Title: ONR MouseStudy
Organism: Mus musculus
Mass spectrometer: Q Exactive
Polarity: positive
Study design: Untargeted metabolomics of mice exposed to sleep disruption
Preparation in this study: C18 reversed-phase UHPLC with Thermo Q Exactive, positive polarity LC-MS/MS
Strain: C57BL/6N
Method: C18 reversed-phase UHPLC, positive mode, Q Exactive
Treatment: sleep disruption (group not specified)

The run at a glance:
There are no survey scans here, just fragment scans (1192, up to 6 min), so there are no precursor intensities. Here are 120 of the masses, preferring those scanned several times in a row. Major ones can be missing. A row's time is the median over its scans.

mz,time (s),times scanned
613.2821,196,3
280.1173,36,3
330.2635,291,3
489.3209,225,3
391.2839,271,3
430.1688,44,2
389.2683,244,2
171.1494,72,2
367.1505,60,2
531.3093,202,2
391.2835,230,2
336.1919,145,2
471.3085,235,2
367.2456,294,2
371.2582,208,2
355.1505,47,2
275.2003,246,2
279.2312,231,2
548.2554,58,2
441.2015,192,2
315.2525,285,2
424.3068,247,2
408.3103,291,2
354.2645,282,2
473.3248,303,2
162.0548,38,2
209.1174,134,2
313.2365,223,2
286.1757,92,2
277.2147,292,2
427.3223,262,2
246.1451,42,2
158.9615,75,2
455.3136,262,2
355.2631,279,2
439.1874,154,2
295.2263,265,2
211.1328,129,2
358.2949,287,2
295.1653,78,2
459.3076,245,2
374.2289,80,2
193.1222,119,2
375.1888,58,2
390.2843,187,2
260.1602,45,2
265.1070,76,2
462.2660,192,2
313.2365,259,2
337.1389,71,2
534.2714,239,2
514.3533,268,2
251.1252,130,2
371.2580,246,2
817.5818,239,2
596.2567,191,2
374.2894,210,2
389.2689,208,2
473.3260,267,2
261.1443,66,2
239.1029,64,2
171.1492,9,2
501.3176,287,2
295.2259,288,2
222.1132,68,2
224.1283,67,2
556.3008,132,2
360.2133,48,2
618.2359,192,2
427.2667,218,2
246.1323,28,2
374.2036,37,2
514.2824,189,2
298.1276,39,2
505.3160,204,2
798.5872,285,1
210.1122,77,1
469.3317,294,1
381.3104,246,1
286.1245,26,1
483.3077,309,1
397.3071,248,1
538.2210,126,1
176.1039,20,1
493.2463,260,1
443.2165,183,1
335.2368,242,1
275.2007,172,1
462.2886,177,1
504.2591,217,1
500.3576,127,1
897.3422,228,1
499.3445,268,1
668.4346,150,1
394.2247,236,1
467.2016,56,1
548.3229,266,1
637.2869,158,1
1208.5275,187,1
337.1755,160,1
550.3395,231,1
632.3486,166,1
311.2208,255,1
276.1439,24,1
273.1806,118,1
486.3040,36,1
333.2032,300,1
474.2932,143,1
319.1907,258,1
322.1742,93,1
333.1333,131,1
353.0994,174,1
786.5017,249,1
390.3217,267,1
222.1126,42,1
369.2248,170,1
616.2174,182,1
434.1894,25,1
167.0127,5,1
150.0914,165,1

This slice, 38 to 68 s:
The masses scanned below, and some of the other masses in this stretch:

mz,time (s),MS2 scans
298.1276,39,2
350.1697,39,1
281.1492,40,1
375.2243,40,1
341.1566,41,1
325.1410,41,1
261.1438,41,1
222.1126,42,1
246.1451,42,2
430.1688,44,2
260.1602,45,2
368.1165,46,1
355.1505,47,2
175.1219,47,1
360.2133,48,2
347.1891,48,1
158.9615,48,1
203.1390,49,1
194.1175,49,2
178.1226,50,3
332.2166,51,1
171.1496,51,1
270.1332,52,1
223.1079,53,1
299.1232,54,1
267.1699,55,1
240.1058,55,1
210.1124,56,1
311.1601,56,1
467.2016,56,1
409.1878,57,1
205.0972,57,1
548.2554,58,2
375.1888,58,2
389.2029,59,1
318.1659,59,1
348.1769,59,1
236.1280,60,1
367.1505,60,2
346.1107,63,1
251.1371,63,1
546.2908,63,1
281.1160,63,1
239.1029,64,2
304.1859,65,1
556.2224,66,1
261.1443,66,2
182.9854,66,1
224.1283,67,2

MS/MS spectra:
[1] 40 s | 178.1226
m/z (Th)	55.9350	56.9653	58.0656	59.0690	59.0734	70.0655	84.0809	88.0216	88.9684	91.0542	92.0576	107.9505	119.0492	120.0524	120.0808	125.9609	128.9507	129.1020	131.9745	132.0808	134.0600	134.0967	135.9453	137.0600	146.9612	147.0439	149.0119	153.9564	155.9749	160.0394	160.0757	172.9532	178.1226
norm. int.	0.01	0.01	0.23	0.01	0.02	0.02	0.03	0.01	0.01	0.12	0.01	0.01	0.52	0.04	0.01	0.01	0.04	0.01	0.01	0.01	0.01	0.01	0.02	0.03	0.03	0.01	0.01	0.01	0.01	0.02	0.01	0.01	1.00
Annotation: Composition C11H16NO+; not identified further.
Peak assignments: 178.1226 precursor; 119.0492 C8H7O+ (loss of C3H9N); 91.0542 C7H7+ (loss of C4H9NO); 84.0809 C5H10N+ (loss of C6H6O); 70.0655 C4H8N+; 58.0656 C3H8N+
Structure candidates for C11H16NO [M]+, most likely first: (2-formylphenyl)methyl-trimethylazanium, C[N+](C)(C)Cc1ccccc1C=O, p=0.38; (3-formylphenyl)methyl-trimethylazanium, C[N+](C)(C)Cc1cccc(C=O)c1, p=0.18; trimethyl(phenacyl)azanium, C[N+](C)(C)CC(=O)c1ccccc1, p=0.08; (4-formylphenyl)methyl-trimethylazanium, C[N+](C)(C)Cc1ccc(C=O)cc1, p=0.05; something else, p=0.31

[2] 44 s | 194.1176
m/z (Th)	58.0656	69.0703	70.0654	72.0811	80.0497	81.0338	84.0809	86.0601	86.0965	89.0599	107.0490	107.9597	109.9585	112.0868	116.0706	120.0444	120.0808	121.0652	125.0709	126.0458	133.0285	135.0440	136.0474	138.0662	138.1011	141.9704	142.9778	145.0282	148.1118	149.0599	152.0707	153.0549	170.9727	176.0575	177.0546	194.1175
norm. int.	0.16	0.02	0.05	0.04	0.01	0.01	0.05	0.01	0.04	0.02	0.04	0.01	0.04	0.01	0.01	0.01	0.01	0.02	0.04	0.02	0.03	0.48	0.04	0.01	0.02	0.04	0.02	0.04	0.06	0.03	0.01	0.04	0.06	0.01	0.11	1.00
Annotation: C11H16NO2+; most likely C11H15NO2 as [M+H]+. No structure assigned.
Peak assignments: 194.1175 precursor; 149.0599 C9H9O2+ (loss of C2H7N); 148.1118 C10H14N+ (loss of CH2O2); 135.0440 C8H7O2+ (loss of C3H9N); 121.0652 C8H9O+ (loss of C3H7NO); 107.0490 C7H7O+ (loss of C4H9NO); 86.0965 C5H12N+; 84.0809 C5H10N+; 72.0811 C4H10N+; 70.0654 C4H8N+; 69.0703 C5H9+; 58.0656 C3H8N+

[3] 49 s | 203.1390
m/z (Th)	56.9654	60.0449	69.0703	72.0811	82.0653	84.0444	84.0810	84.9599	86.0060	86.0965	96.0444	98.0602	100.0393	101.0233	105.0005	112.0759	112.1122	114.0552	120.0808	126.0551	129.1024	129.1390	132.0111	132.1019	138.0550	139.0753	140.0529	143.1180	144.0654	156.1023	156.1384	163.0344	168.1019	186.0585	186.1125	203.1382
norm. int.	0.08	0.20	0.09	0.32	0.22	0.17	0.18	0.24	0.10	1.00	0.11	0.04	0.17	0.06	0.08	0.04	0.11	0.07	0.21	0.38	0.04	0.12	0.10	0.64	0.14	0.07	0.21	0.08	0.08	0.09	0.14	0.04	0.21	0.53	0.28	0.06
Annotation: Composition C9H19N2O3+; not identified further.
Peak assignments: 203.1382 precursor; 186.1125 C9H16NO3+ (loss of NH3); 168.1019 C9H14NO2+ (loss of H2O + NH3); 156.1023 C8H14NO2+ (loss of CH5NO); 144.0654 C6H10NO3+ (loss of C3H9N); 143.1180 C7H15N2O+ (loss of C2H4O2); 139.0753 C8H11O2+; 132.1019 C6H14NO2+ (loss of C3H5NO); 129.1390 C7H17N2+ (loss of C2H2O3); 126.0551 C6H8NO2+; 120.0808 C8H10N+; 114.0552 C5H8NO2+ (loss of C4H11NO); 112.1122 C7H14N+ (loss of C2H5NO3); 101.0233 C4H5O3+; 100.0393 C4H6NO2+; 96.0444 C5H6NO+; 86.0965 C5H12N+; 84.0810 C5H10N+; 84.0444 C4H6NO+; 82.0653 C5H8N+; 72.0811 C4H10N+; 69.0703 C5H9+; 60.0449 C2H6NO+

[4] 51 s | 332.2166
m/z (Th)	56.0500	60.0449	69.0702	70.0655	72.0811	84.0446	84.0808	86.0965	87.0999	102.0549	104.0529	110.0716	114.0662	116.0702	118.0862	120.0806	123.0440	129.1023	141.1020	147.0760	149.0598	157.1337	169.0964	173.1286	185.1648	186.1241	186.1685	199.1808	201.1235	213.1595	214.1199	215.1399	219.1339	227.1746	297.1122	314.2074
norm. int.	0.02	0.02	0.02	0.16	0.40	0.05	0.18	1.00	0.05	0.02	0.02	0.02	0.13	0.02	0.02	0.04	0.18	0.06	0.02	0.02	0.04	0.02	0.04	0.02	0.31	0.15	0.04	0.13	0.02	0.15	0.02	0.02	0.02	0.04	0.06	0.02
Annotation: C15H30N3O5+; most likely C15H29N3O5 as [M+H]+. No structure assigned.
Peak assignments: 213.1595 C11H21N2O2+; 199.1808 C11H23N2O+; 186.1241 C8H16N3O2+; 185.1648 C10H21N2O+; 149.0598 C9H9O2+; 129.1023 C6H13N2O+; 123.0440 C7H7O2+; 114.0662 C4H8N3O+; 86.0965 C5H12N+; 84.0808 C5H10N+; 84.0446 C4H6NO+; 72.0811 C4H10N+; 70.0655 C4H8N+
Structure candidates for C15H29N3O5 [M+H]+, most likely first: Leu-Val-Thr, CC(C)CC(N)C(=O)NC(C(=O)NC(C(=O)O)C(C)O)C(C)C, p=0.09; Ile-Val-Thr, CCC(C)C(N)C(=O)NC(C(=O)NC(C(=O)O)C(C)O)C(C)C, p=0.03; something else, p=0.88

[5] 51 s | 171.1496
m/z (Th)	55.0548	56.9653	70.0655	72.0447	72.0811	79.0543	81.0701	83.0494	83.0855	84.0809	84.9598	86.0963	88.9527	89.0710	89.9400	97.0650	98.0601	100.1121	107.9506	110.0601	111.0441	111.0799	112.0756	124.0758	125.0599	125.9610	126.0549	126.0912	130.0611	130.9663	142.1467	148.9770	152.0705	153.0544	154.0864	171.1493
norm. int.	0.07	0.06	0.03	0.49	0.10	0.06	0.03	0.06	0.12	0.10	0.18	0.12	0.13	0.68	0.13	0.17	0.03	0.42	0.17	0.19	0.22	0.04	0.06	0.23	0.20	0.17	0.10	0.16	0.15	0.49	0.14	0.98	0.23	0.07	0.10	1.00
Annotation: C9H19N2O+; most likely C9H18N2O as [M+H]+. No structure assigned.

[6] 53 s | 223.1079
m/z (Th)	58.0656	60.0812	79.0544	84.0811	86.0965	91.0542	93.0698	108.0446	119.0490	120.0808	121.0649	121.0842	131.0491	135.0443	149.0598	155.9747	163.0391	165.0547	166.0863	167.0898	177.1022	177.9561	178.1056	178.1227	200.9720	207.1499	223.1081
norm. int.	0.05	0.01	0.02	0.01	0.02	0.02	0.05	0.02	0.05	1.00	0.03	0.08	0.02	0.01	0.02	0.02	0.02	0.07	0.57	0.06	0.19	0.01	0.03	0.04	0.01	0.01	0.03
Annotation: C11H14N2O3, seen as [M+H]+. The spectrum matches Glycyl-L-phenylalanine, NCC(=O)NC(Cc1ccccc1)C(=O)O (MSI level 2).
Peak assignments: 223.1081 precursor; 177.1022 C10H13N2O+ (loss of CH2O2); 166.0863 C9H12NO2+ from *NC(Cc1ccccc1)C(=O)O; 165.0547 C9H9O3+ (loss of C2H6N2); 163.0391 C9H7O3+ (loss of C2H8N2); 149.0598 C9H9O2+ from *C(Cc1ccccc1)C(=O)O; 135.0443 C8H7O2+ (loss of C3H8N2O); 131.0491 C9H7O+ (loss of C2H8N2O2); 121.0649 C8H9O+; 120.0808 C8H10N+ phenylalanine immonium; 119.0490 C8H7O+; 108.0446 C6H6NO+; 93.0698 C7H9+ from *Cc1ccccc1; 91.0542 C7H7+ benzyl/tropylium; 86.0965 C5H12N+; 84.0811 C5H10N+; 79.0544 C6H7+ from *c1ccccc1; 60.0812 C3H10N+; 58.0656 C3H8N+

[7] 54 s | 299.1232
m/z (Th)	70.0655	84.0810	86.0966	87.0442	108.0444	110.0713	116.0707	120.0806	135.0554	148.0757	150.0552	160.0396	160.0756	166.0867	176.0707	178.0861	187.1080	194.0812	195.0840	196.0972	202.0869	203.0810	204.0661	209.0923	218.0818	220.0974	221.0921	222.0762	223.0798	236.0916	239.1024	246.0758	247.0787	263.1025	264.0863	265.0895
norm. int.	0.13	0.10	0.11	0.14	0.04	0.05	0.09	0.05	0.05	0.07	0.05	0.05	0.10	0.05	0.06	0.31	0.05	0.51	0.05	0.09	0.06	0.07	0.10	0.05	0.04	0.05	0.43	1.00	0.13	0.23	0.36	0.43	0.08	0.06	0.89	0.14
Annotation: Tentative composition C13H19N2O6+.
Peak assignments: 264.0863 C13H14NO5+ (loss of H2O + NH3); 263.1025 C13H15N2O4+ (loss of 2 H2O); 246.0758 C13H12NO4+ (loss of 2 H2O + NH3); 239.1024 C11H15N2O4+ (loss of C2H4O2); 236.0916 C12H14NO4+ (loss of CH5NO2); 222.0762 C11H12NO4+ (loss of C2H7NO2); 221.0921 C11H13N2O3+ (loss of C2H6O3); 220.0974 C12H14NO3+ (loss of CH5NO3); 218.0818 C12H12NO3+; 209.0923 C10H13N2O3+ (loss of C3H6O3); 204.0661 C11H10NO3+; 203.0810 C11H11N2O2+; 202.0869 C12H12NO2+; 196.0972 C10H14NO3+; 194.0812 C10H12NO3+; 187.1080 C8H15N2O3+; 178.0861 C10H12NO2+; 176.0707 C10H10NO2+; 166.0867 C9H12NO2+; 160.0756 C10H10NO+; 160.0396 C9H6NO2+; 150.0552 C8H8NO2+; 148.0757 C9H10NO+; 135.0554 C7H7N2O+; 120.0806 C8H10N+; 116.0707 C5H10NO2+; 108.0444 C6H6NO+; 87.0442 C4H7O2+; 86.0966 C5H12N+; 84.0810 C5H10N+; 70.0655 C4H8N+
Structure candidates for C13H15NO6 [M+NH4]+, most likely first: O=C(O)CCc1cc(O)c2n(c1=O)C(C(=O)O)CCC2, p=0.16; something else, p=0.84

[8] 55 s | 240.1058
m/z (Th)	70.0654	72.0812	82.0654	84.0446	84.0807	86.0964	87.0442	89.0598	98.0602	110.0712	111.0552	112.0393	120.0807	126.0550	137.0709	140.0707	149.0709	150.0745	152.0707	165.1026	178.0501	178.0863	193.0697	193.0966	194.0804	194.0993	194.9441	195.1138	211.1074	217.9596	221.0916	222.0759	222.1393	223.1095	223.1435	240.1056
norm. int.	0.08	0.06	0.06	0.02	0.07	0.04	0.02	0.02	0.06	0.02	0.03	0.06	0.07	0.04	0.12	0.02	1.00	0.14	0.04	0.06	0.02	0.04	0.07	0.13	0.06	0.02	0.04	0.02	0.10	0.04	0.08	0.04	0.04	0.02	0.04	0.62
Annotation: C11H15N2O4+; most likely C11H14N2O4 as [M+H]+. No structure assigned. What was isolated is the M+1 isotope of that ion.

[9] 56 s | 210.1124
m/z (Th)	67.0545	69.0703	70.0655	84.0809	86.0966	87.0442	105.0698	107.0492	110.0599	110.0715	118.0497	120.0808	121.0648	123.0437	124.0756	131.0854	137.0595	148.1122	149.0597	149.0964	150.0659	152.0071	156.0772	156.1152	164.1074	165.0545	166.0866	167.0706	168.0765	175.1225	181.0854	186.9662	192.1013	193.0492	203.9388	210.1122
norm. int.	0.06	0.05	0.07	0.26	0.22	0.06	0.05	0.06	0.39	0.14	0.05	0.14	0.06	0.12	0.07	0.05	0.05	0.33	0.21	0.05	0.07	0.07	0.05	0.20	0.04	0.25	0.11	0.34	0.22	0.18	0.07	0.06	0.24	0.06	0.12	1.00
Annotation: Composition C11H16NO3+; not identified further.
Peak assignments: 210.1122 precursor; 192.1013 C11H14NO2+ (loss of H2O); 181.0854 C10H13O3+ (loss of CH3N); 167.0706 C9H11O3+ (loss of C2H5N); 166.0866 C9H12NO2+ (loss of C2H4O); 165.0545 C9H9O3+ (loss of C2H7N); 164.1074 C10H14NO+ (loss of CH2O2); 149.0964 C10H13O+ (loss of CH3NO2); 149.0597 C9H9O2+ (loss of C2H7NO); 148.1122 C10H14N+ (loss of CH2O3); 137.0595 C8H9O2+ (loss of C3H7NO); 131.0854 C10H11+ (loss of CH5NO3); 124.0756 C7H10NO+ (loss of C4H6O2); 123.0437 C7H7O2+ (loss of C4H9NO); 121.0648 C8H9O+ (loss of C3H7NO2); 120.0808 C8H10N+ (loss of C3H6O3); 118.0497 C4H8NO3+ (loss of C7H8); 110.0599 C6H8NO+; 107.0492 C7H7O+; 105.0698 C8H9+; 87.0442 C4H7O2+; 86.0966 C5H12N+; 84.0809 C5H10N+; 70.0655 C4H8N+; 69.0703 C5H9+; 67.0545 C5H7+

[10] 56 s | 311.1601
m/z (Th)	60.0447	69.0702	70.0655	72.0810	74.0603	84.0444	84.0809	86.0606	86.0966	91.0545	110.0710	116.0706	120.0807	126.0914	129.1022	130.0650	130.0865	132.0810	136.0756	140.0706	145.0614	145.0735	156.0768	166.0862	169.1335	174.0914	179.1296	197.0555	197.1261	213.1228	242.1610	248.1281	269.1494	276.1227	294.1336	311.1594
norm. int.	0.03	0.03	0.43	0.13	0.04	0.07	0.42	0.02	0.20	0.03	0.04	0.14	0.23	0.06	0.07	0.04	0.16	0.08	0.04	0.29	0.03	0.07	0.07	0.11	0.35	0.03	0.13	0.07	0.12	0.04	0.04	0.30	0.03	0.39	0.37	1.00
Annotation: Tentative composition C15H23N2O5+.
Peak assignments: 311.1594 precursor; 294.1336 C15H20NO5+ (loss of NH3); 276.1227 C15H18NO4+ (loss of H2O + NH3); 269.1494 C13H21N2O4+ (loss of C2H2O); 248.1281 C14H18NO3+ (loss of CH5NO2); 213.1228 C10H17N2O3+ (loss of C5H6O2); 197.0555 C8H9N2O4+; 179.1296 C11H17NO+•; 174.0914 C11H12NO+; 169.1335 C9H17N2O+; 166.0862 C9H12NO2+; 145.0614 C5H9N2O3+; 140.0706 C7H10NO2+; 136.0756 C8H10NO+; 132.0810 C9H10N+; 130.0865 C6H12NO2+; 130.0650 C9H8N+; 129.1022 C6H13N2O+; 126.0914 C7H12NO+; 120.0807 C8H10N+; 116.0706 C5H10NO2+; 91.0545 C7H7+; 86.0966 C5H12N+; 86.0606 C4H8NO+; 84.0809 C5H10N+; 84.0444 C4H6NO+; 74.0603 C3H8NO+; 72.0810 C4H10N+; 70.0655 C4H8N+; 69.0702 C5H9+; 60.0447 C2H6NO+

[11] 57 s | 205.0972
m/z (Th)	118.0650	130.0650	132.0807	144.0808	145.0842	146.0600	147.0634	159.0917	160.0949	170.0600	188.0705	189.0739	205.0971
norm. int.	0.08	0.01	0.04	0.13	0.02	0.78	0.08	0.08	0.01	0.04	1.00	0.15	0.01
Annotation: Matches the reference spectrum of Tryptophan. Formula C11H12N2O2, ion [M+H]+, structure NC(Cc1c[nH]c2ccccc12)C(=O)O. Could also be O=C(O)CNCc1c[nH]c2ccccc12. Class: Indoles and derivatives.
Peak assignments: 205.0971 precursor; 188.0705 C11H10NO2+ (loss of NH3); 170.0600 C11H8NO+ (loss of H2O + NH3); 159.0917 C10H11N2+ (loss of CH2O2); 146.0600 C9H8NO+ (loss of C2H5NO); 144.0808 C10H10N+ (loss of CH3NO2); 132.0807 C9H10N+ (loss of C2H3NO2); 130.0650 C9H8N+ (loss of C2H5NO2); 118.0650 C8H8N+ (loss of C3H5NO2)

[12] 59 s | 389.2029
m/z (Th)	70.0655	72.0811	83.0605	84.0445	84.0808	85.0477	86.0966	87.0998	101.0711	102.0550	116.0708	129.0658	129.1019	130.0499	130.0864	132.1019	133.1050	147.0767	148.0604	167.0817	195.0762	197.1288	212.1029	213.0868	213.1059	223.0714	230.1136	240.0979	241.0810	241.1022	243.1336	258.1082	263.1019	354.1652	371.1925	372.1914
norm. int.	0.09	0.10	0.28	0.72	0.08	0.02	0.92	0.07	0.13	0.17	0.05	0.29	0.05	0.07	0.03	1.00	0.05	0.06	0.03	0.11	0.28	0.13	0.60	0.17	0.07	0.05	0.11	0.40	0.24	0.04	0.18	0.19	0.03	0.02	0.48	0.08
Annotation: C16H29N4O7+; most likely C16H28N4O7 as [M+H]+. No structure assigned. Class: Carboxylic acids and derivatives.
Peak assignments: 371.1925 C16H27N4O6+ (loss of H2O); 258.1082 C10H16N3O5+; 243.1336 C11H19N2O4+; 241.0810 C10H13N2O5+; 240.0979 C10H14N3O4+; 230.1136 C9H16N3O4+; 213.0868 C9H13N2O4+; 212.1029 C9H14N3O3+; 197.1288 C10H17N2O2+; 195.0762 C9H11N2O3+; 167.0817 C8H11N2O2+; 147.0767 C5H11N2O3+; 132.1019 C6H14NO2+; 130.0499 C5H8NO3+; 129.1019 C6H13N2O+; 129.0658 C5H9N2O2+; 116.0708 C5H10NO2+; 102.0550 C4H8NO2+; 101.0711 C4H9N2O+; 86.0966 C5H12N+; 84.0808 C5H10N+; 84.0445 C4H6NO+; 83.0605 C4H7N2+; 72.0811 C4H10N+; 70.0655 C4H8N+
Structure candidates for C16H28N4O7 [M+H]+, most likely first: Gln-Glu-Leu, CC(C)CC(NC(=O)C(CCC(=O)O)NC(=O)C(N)CCC(N)=O)C(=O)O, p=0.34; Gln-Glu-Ile, CCC(C)C(NC(=O)C(CCC(=O)O)NC(=O)C(N)CCC(N)=O)C(=O)O, p=0.09; Glu-Gln-Leu, CC(C)CC(NC(=O)C(CCC(N)=O)NC(=O)C(N)CCC(=O)O)C(=O)O, p=0.08; something else, p=0.49

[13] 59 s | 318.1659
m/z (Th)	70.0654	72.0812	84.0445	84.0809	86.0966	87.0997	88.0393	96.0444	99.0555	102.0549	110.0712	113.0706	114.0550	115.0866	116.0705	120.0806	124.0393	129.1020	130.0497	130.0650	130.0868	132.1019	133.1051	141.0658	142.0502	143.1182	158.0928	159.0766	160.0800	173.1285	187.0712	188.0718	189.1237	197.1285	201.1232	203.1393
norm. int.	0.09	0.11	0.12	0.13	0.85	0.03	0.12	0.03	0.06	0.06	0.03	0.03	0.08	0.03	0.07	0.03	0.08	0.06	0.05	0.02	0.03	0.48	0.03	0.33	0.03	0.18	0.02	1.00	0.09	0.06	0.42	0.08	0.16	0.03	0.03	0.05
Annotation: C13H24N3O6+; most likely C13H23N3O6 as [M+H]+. No structure assigned. Class: Carboxylic acids and derivatives.
Peak assignments: 203.1393 C9H19N2O3+; 189.1237 C8H17N2O3+; 187.0712 C7H11N2O4+; 173.1285 C8H17N2O2+; 159.0766 C6H11N2O3+; 143.1182 C7H15N2O+; 141.0658 C6H9N2O2+; 132.1019 C6H14NO2+; 130.0497 C5H8NO3+; 129.1020 C6H13N2O+; 124.0393 C6H6NO2+; 116.0705 C5H10NO2+; 114.0550 C5H8NO2+; 102.0549 C4H8NO2+; 99.0555 C4H7N2O+; 88.0393 C3H6NO2+; 86.0966 C5H12N+; 84.0809 C5H10N+; 84.0445 C4H6NO+; 72.0812 C4H10N+; 70.0654 C4H8N+
Structure candidates for C13H23N3O6 [M+H]+, most likely first: Glu-Gly-Leu, CC(C)CC(NC(=O)CNC(=O)C(N)CCC(=O)O)C(=O)O, p=0.16; Glu-Gly-Ile, CCC(C)C(NC(=O)CNC(=O)C(N)CCC(=O)O)C(=O)O, p=0.08; something else, p=0.76

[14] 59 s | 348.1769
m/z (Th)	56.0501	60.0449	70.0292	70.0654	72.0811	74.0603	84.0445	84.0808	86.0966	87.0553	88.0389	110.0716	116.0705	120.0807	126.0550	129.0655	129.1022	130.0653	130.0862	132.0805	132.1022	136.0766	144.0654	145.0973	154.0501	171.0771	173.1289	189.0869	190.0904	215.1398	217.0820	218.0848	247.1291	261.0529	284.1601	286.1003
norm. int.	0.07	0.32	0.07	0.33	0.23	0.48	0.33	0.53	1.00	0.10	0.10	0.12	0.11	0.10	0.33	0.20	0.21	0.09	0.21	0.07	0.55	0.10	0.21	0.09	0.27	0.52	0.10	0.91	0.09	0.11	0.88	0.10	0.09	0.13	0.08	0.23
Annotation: C14H26N3O7+; most likely C14H25N3O7 as [M+H]+. No structure assigned.
Peak assignments: 284.1601 C13H22N3O4+ (loss of CH2O2 + H2O); 247.1291 C10H19N2O5+; 217.0820 C8H13N2O5+; 215.1398 C10H19N2O3+; 189.0869 C7H13N2O4+; 173.1289 C8H17N2O2+; 171.0771 C7H11N2O3+; 154.0501 C7H8NO3+; 145.0973 C6H13N2O2+; 144.0654 C6H10NO3+; 136.0766 C8H10NO+; 132.1022 C6H14NO2+; 132.0805 C9H10N+; 130.0862 C6H12NO2+; 130.0653 C9H8N+; 129.1022 C6H13N2O+; 129.0655 C5H9N2O2+; 126.0550 C6H8NO2+; 120.0807 C8H10N+; 116.0705 C5H10NO2+; 110.0716 C5H8N3+; 88.0389 C3H6NO2+; 87.0553 C3H7N2O+; 86.0966 C5H12N+; 84.0808 C5H10N+; 84.0445 C4H6NO+; 74.0603 C3H8NO+; 72.0811 C4H10N+; 70.0654 C4H8N+; 70.0292 C3H4NO+; 60.0449 C2H6NO+; 56.0501 C3H6N+

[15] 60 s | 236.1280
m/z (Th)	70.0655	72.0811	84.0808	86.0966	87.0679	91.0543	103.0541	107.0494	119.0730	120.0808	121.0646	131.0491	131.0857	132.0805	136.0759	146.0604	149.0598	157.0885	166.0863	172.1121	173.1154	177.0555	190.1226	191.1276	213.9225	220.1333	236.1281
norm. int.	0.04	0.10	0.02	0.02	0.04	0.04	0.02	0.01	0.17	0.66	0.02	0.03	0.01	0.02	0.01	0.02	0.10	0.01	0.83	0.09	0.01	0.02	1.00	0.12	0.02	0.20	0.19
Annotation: C13H18NO3+; most likely C13H17NO3 as [M+H]+. No structure assigned. Class: Carboxylic acids and derivatives.
Peak assignments: 236.1281 precursor; 190.1226 C12H16NO+ (loss of CH2O2); 172.1121 C12H14N+ (loss of CH2O2 + H2O); 166.0863 C9H12NO2+ (loss of C4H6O); 149.0598 C9H9O2+ (loss of C4H9NO); 120.0808 C8H10N+; 119.0730 C8H9N+•; 72.0811 C4H10N+; 70.0655 C4H8N+
Structure candidates for C13H17NO3 [M+H]+, most likely first: 2-(2-methylpropanoylamino)-3-phenylpropanoic acid, CC(C)C(=O)NC(Cc1ccccc1)C(=O)O, p=0.08; CC(=O)C(C)NC(Cc1ccccc1)C(=O)O (in silico), p=0.06; Phe-C4:0, CCCC(=O)NC(Cc1ccccc1)C(=O)O, p=0.05; something else, p=0.81

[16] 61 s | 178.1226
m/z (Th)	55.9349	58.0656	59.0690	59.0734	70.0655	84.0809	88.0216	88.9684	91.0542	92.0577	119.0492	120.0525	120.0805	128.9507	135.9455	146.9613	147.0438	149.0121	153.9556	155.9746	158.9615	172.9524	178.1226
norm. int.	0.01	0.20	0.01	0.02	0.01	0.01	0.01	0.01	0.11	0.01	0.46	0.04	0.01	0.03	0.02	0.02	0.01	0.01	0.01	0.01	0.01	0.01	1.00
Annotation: Composition C11H16NO+; not identified further.
Peak assignments: 178.1226 precursor; 119.0492 C8H7O+ (loss of C3H9N); 91.0542 C7H7+ (loss of C4H9NO); 58.0656 C3H8N+
Structure candidates for C11H16NO [M]+, most likely first: (3-formylphenyl)methyl-trimethylazanium, C[N+](C)(C)Cc1cccc(C=O)c1, p=0.18; (2-formylphenyl)methyl-trimethylazanium, C[N+](C)(C)Cc1ccccc1C=O, p=0.18; trimethyl(phenacyl)azanium, C[N+](C)(C)CC(=O)c1ccccc1, p=0.16; (4-formylphenyl)methyl-trimethylazanium, C[N+](C)(C)Cc1ccc(C=O)cc1, p=0.04; something else, p=0.44

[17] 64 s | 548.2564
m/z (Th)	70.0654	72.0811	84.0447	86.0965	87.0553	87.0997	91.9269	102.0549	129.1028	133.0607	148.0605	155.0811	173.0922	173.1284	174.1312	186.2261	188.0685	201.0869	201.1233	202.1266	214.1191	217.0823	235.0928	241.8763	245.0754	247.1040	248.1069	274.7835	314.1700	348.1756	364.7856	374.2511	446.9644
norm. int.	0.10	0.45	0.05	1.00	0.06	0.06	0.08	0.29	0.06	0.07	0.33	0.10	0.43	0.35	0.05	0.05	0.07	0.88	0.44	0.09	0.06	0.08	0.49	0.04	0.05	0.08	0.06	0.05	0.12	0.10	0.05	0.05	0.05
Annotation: C22H38N5O11+; most likely C22H37N5O11 as [M+H]+. No structure assigned. Class: Polypeptides.
Peak assignments: 348.1756 C14H26N3O7+; 314.1700 C14H24N3O5+; 248.1069 C17H14NO+; 247.1040 C8H15N4O5+; 235.0928 C8H15N2O6+; 217.0823 C8H13N2O5+; 214.1191 C9H16N3O3+; 201.1233 C9H17N2O3+; 201.0869 C8H13N2O4+; 173.1284 C8H17N2O2+; 173.0922 C7H13N2O3+; 155.0811 C7H11N2O2+; 148.0605 C5H10NO4+; 133.0607 C4H9N2O3+; 129.1028 C6H13N2O+; 102.0549 C4H8NO2+; 87.0553 C3H7N2O+; 86.0965 C5H12N+; 84.0447 C4H6NO+; 72.0811 C4H10N+; 70.0654 C4H8N+

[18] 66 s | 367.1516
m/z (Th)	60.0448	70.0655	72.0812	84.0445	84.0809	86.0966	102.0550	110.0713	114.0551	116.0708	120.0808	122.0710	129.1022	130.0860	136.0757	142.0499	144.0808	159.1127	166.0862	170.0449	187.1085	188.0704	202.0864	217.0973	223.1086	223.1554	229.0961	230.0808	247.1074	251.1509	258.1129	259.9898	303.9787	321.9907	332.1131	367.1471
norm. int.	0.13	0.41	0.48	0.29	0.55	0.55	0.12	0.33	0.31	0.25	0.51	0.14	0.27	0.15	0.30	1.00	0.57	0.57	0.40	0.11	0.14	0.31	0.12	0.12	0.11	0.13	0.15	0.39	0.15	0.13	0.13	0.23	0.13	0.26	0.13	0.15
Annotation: C17H23N2O7+; most likely C17H22N2O7 as [M+H]+. No structure assigned.
Peak assignments: 367.1471 precursor; 332.1131 C17H18NO6+ (loss of H2O + NH3); 258.1129 C15H16NO3+; 251.1509 C14H21NO3+•; 247.1074 C13H15N2O3+; 230.0808 C13H12NO3+; 229.0961 C13H13N2O2+; 223.1554 C13H21NO2+•; 223.1086 C11H15N2O3+; 217.0973 C12H13N2O2+; 202.0864 C12H12NO2+; 188.0704 C11H10NO2+; 187.1085 C8H15N2O3+; 170.0449 C7H8NO4+; 166.0862 C9H12NO2+; 159.1127 C7H15N2O2+; 144.0808 C10H10N+; 142.0499 C6H8NO3+; 136.0757 C8H10NO+; 130.0860 C6H12NO2+; 129.1022 C6H13N2O+; 120.0808 C8H10N+; 116.0708 C5H10NO2+; 114.0551 C5H8NO2+; 102.0550 C4H8NO2+; 86.0966 C5H12N+; 84.0809 C5H10N+; 84.0445 C4H6NO+; 72.0812 C4H10N+; 70.0655 C4H8N+; 60.0448 C2H6NO+

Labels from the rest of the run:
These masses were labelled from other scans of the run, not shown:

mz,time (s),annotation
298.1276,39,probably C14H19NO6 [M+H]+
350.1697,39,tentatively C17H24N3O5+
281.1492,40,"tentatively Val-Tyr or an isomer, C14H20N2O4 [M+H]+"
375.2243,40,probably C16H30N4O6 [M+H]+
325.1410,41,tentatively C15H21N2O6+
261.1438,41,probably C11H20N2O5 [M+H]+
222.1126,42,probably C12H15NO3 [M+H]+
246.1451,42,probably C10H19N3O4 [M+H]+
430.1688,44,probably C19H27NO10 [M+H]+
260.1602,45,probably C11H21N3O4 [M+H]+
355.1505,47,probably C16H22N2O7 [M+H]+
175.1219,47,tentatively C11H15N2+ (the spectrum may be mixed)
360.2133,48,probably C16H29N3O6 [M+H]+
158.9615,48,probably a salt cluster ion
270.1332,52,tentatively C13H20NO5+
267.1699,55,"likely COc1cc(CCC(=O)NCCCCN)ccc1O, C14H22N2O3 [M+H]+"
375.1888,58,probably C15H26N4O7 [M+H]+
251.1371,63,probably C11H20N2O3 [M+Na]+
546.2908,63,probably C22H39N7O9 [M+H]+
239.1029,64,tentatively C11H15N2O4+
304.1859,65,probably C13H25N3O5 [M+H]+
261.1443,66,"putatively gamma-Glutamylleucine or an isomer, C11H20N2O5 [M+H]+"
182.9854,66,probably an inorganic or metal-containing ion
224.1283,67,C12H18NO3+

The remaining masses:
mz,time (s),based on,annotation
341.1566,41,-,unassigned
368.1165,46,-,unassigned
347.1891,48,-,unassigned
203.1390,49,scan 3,C9H19N2O3+
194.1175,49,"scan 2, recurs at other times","probably C11H15NO2 [M+H]+ (perhaps background, or a peak's tail)"
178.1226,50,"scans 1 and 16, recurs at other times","C11H16NO+ (perhaps background, or a peak's tail)"
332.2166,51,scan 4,probably C15H29N3O5 [M+H]+
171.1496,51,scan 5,probably C9H18N2O [M+H]+
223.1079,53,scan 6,"putatively Glycyl-L-phenylalanine, C11H14N2O3 [M+H]+"
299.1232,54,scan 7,tentatively C13H19N2O6+
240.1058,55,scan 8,perhaps an isotope peak of C11H15N2O4+
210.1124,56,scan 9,C11H16NO3+
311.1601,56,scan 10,tentatively C15H23N2O5+
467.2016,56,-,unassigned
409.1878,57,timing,probably [2M+H]+ of the molecule that gives 205.0972 (putatively Tryptophan or an isomer)
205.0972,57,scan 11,"putatively Tryptophan or an isomer, C11H12N2O2 [M+H]+"
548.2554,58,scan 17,probably C22H37N5O11 [M+H]+
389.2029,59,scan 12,probably C16H28N4O7 [M+H]+
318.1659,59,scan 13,probably C13H23N3O6 [M+H]+
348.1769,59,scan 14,probably C14H25N3O7 [M+H]+
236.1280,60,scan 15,probably C13H17NO3 [M+H]+
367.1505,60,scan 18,probably C17H22N2O7 [M+H]+
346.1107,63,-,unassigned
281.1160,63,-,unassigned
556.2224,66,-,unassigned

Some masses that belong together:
- At 57 s, 2 masses probably come from one molecule, putatively Tryptophan or an isomer (C11H12N2O2): 205.0972 [M+H]+ and 409.1878 [2M+H]+.